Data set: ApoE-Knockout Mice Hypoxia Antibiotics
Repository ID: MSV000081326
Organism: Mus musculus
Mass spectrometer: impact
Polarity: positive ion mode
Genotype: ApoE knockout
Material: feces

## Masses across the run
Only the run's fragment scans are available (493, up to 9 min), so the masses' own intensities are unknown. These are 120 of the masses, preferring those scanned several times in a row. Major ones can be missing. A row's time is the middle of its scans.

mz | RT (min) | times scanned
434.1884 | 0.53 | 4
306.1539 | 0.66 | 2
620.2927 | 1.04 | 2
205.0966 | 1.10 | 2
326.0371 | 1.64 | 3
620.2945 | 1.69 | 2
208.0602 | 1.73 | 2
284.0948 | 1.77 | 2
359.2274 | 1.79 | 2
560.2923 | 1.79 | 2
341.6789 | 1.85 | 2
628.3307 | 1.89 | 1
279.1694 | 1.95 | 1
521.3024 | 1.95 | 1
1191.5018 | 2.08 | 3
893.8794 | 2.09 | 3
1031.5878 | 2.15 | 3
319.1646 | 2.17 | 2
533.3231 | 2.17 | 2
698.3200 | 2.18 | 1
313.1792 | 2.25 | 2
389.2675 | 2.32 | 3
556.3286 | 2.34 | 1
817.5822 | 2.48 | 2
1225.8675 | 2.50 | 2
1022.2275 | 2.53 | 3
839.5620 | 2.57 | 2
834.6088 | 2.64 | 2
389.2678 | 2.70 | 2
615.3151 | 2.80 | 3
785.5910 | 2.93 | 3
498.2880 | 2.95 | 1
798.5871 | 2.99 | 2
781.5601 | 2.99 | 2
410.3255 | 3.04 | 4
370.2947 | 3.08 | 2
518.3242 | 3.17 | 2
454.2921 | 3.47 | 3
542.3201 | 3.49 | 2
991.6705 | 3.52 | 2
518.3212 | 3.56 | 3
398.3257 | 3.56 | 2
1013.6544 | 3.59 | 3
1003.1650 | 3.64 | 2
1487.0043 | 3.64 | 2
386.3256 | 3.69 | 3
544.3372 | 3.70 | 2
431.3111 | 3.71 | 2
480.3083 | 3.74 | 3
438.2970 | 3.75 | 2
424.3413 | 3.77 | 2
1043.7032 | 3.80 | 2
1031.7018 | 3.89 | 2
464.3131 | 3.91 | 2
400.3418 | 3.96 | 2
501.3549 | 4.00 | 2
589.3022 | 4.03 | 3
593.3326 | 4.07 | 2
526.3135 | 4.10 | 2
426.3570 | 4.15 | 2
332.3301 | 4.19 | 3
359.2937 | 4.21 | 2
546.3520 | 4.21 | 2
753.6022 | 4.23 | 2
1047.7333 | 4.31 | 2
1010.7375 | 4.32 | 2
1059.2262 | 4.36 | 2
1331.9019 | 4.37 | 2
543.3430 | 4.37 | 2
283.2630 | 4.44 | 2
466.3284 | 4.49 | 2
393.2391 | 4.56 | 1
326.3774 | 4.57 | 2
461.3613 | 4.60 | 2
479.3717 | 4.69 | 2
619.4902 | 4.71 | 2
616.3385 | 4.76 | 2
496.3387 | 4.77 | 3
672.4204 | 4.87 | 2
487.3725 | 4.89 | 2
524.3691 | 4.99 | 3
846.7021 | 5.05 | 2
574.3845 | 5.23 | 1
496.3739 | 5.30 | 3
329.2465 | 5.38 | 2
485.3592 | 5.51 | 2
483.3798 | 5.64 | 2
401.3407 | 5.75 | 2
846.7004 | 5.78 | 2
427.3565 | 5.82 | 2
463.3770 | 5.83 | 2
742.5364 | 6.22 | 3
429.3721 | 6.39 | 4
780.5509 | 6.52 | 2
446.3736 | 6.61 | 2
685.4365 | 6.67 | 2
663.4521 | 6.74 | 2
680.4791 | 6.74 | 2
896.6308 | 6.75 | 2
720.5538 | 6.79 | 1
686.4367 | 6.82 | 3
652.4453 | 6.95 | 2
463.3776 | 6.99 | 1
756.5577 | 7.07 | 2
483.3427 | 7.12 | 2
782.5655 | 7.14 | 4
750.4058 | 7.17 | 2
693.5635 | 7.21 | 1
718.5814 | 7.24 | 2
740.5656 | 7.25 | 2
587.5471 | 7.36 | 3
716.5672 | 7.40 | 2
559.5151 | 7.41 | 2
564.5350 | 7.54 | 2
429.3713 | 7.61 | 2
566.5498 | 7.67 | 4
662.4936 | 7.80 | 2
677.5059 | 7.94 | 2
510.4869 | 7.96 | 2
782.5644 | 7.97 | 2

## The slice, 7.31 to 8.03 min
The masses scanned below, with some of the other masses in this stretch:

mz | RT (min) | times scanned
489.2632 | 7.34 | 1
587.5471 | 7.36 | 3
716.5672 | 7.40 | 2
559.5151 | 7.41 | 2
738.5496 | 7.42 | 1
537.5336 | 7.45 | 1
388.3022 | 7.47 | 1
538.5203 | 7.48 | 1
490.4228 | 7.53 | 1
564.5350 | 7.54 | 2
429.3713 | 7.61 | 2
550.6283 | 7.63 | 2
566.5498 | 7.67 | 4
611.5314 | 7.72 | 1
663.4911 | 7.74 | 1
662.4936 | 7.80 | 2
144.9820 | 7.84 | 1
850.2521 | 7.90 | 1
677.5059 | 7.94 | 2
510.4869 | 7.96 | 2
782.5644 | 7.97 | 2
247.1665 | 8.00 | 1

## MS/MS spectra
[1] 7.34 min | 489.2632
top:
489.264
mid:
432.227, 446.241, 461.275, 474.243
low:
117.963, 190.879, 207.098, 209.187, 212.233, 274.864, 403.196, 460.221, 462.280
Ion formula probably C32H33N4O+. A better scan would help confirm this.

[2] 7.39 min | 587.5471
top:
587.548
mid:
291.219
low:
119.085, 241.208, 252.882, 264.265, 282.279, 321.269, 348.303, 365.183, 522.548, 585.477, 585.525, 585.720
Ion formula probably C36H72N2NaO2+. Another ion of the same compound would help confirm this.

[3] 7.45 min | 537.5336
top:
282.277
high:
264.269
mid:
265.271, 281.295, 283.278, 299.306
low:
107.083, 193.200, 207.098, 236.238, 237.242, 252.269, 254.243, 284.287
Tentatively N-[2-(hexadecanoylamino)ethyl]hexadecanamide, CCCCCCCCCCCCCCCC(=O)NCCNC(=O)CCCCCCCCCCCCCCC or a related isomer (C34H68N2O2, [M+H]+). A better scan would help confirm this. (p = 0.70).
Peak assignments: 264.269 C18H34N+ | 282.277 C18H36NO+ | 299.306 C18H39N2O+

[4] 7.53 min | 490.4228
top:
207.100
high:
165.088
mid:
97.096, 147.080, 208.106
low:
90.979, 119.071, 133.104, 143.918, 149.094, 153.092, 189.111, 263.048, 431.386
[M+NH4]+ of C31H52O3; probably alpha-TOCHOPHERYL ACETATE, CC(=O)Oc1c(C)c(C)c2c(c1C)CCC(C)(CCCC(C)CCCC(C)CCCC(C)C)O2 or a near isomer. A better scan would help confirm this. (p = 0.88).
Peak assignments: 147.080 C10H11O+ | 207.100 C12H15O3+ | 431.386 C29H51O2+ (loss of C2H5NO)
Structure candidates for C31H52O3 [M+NH4]+, most likely first: alpha-TOCHOPHERYL ACETATE, CC(=O)Oc1c(C)c(C)c2c(c1C)CCC(C)(CCCC(C)CCCC(C)CCCC(C)C)O2 0.23 | CC(=O)Oc1c(C)c(C)c2c(c1C)CCC(C)(CCCCC(C)CCCC(C)CCC(C)C)O2 0.09 | CCCCCCCCCCCCCCCCC1(C)CCc2c(C)c(OC(C)=O)c(C)c(C)c2O1 0.09 | CCC(CCCC(C)CCCC(C)C)CCC1(C)CCc2c(C)c(OC(C)=O)c(C)c(C)c2O1 0.06 | CCC(C)CCCC(C)CCCC(C)CCC1(C)CCc2c(C)c(OC(C)=O)c(C)c(C)c2O1 0.05 | something else 0.48

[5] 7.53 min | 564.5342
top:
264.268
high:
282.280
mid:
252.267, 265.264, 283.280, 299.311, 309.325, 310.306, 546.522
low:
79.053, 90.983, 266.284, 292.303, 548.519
Probably Cer 36:2;O2, C36H69NO3, as [M+H]+. (p = 0.76).
Peak assignments: 79.053 C6H7+ | 252.267 C17H34N+ | 264.268 C18H34N+ | 266.284 C18H36N+ | 546.522 C36H68NO2+ (loss of H2O)

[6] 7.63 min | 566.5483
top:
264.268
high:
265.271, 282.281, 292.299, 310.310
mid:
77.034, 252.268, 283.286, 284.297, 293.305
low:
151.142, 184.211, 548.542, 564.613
Probably Cer 36:1;O2, C36H71NO3, as [M+H]+. A better scan would help confirm this. (p = 0.71).
Peak assignments: 252.268 C17H34N+ | 264.268 C18H34N+ | 292.299 C20H38N+ | 310.310 C20H40NO+

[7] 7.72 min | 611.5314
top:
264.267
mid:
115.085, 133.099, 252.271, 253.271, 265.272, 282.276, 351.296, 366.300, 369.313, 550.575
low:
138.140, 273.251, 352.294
Ion formula probably C36H71N2O5+. A better scan would help confirm this. (p = 0.70).
Peak assignments: 115.085 C5H11N2O+ | 264.267 C18H34N+ | 273.251 C15H33N2O2+ | 282.276 C18H36NO+ | 366.300 C22H40NO3+

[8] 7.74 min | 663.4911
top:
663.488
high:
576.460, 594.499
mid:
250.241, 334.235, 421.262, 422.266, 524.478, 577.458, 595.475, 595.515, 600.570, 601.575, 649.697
Ion formula probably C36H68N2NaO7+. This spectrum alone may not be enough to confirm it.

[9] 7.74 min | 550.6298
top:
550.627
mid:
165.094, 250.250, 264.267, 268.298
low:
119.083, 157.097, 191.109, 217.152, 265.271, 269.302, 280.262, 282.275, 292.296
Ion formula probably C38H80N+. A better scan would help confirm this.

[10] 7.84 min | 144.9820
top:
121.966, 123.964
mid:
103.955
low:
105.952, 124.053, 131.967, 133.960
Reads as inorganic or metal-containing ion. (p = 0.80)

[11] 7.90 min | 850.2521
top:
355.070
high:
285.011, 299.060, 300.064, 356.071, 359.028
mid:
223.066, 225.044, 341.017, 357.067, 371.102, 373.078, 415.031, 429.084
Reads as siloxane background ion. (p = 0.95)

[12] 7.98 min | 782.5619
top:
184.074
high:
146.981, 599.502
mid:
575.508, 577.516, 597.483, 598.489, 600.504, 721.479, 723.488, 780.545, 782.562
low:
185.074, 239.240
Ion formula probably C42H82NNaO8P+. (p = 0.86). Likely class: Glycerophospholipids.
Peak assignments: 146.981 C2H5NaO4P+ | 599.502 C39H67O4+ | 723.488 C39H73NaO8P+ (loss of C3H9N) | 782.562 C42H82NNaO8P+ (precursor)

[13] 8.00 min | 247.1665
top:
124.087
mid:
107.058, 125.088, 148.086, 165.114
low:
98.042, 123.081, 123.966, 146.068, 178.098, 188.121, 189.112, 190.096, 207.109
Ion formula probably C12H19N6+. This spectrum alone may not be enough to confirm it. (p = 0.53).
Peak assignments: 124.087 C6H10N3+ (loss of C6H9N3) | 148.086 C8H10N3+ (loss of C4H9N3)

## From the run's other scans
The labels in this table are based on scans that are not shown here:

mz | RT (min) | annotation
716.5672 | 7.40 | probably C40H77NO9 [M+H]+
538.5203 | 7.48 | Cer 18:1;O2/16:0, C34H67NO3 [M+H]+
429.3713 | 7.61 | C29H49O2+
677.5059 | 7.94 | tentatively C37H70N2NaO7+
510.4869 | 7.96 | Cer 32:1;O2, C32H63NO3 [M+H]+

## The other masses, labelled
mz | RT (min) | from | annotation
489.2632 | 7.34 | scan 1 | tentatively C32H33N4O+
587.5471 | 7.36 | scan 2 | tentatively C36H72N2NaO2+
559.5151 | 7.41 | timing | probably [M+Na]+ of the molecule that gives 537.5336 (tentatively N-[2-(hexadecanoylamino)ethyl]hexadecanamide or an isomer), usually a lab contaminant
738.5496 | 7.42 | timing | probably [M+Na]+ of the molecule that gives 716.5672 (C40H77NO9)
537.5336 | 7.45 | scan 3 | tentatively N-[2-(hexadecanoylamino)ethyl]hexadecanamide or an isomer, C34H68N2O2 [M+H]+, usually a lab contaminant
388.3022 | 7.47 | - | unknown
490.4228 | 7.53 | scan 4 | likely alpha-TOCHOPHERYL ACETATE or an isomer, C31H52O3 [M+NH4]+
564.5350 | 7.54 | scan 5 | likely Cer 36:2;O2, C36H69NO3 [M+H]+
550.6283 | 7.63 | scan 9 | tentatively C38H80N+
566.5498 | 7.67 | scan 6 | likely Cer 36:1;O2, C36H71NO3 [M+H]+
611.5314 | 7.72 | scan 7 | tentatively C36H71N2O5+
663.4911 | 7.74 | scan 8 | tentatively C36H68N2NaO7+
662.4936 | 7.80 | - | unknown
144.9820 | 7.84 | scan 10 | probably an inorganic or metal-containing ion
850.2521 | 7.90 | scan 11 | probably a siloxane background ion
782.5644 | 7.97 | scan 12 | tentatively C42H82NNaO8P+
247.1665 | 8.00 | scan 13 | tentatively C12H19N6+

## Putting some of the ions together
- At 7.40 min, 2 masses probably come from one molecule, C40H77NO9: 716.5672 [M+H]+ and 738.5496 [M+Na]+.
- At 7.45 min, 2 masses probably come from one molecule, tentatively N-[2-(hexadecanoylamino)ethyl]hexadecanamide or an isomer (C34H68N2O2), usually a lab contaminant: 537.5336 [M+H]+ and 559.5151 [M+Na]+.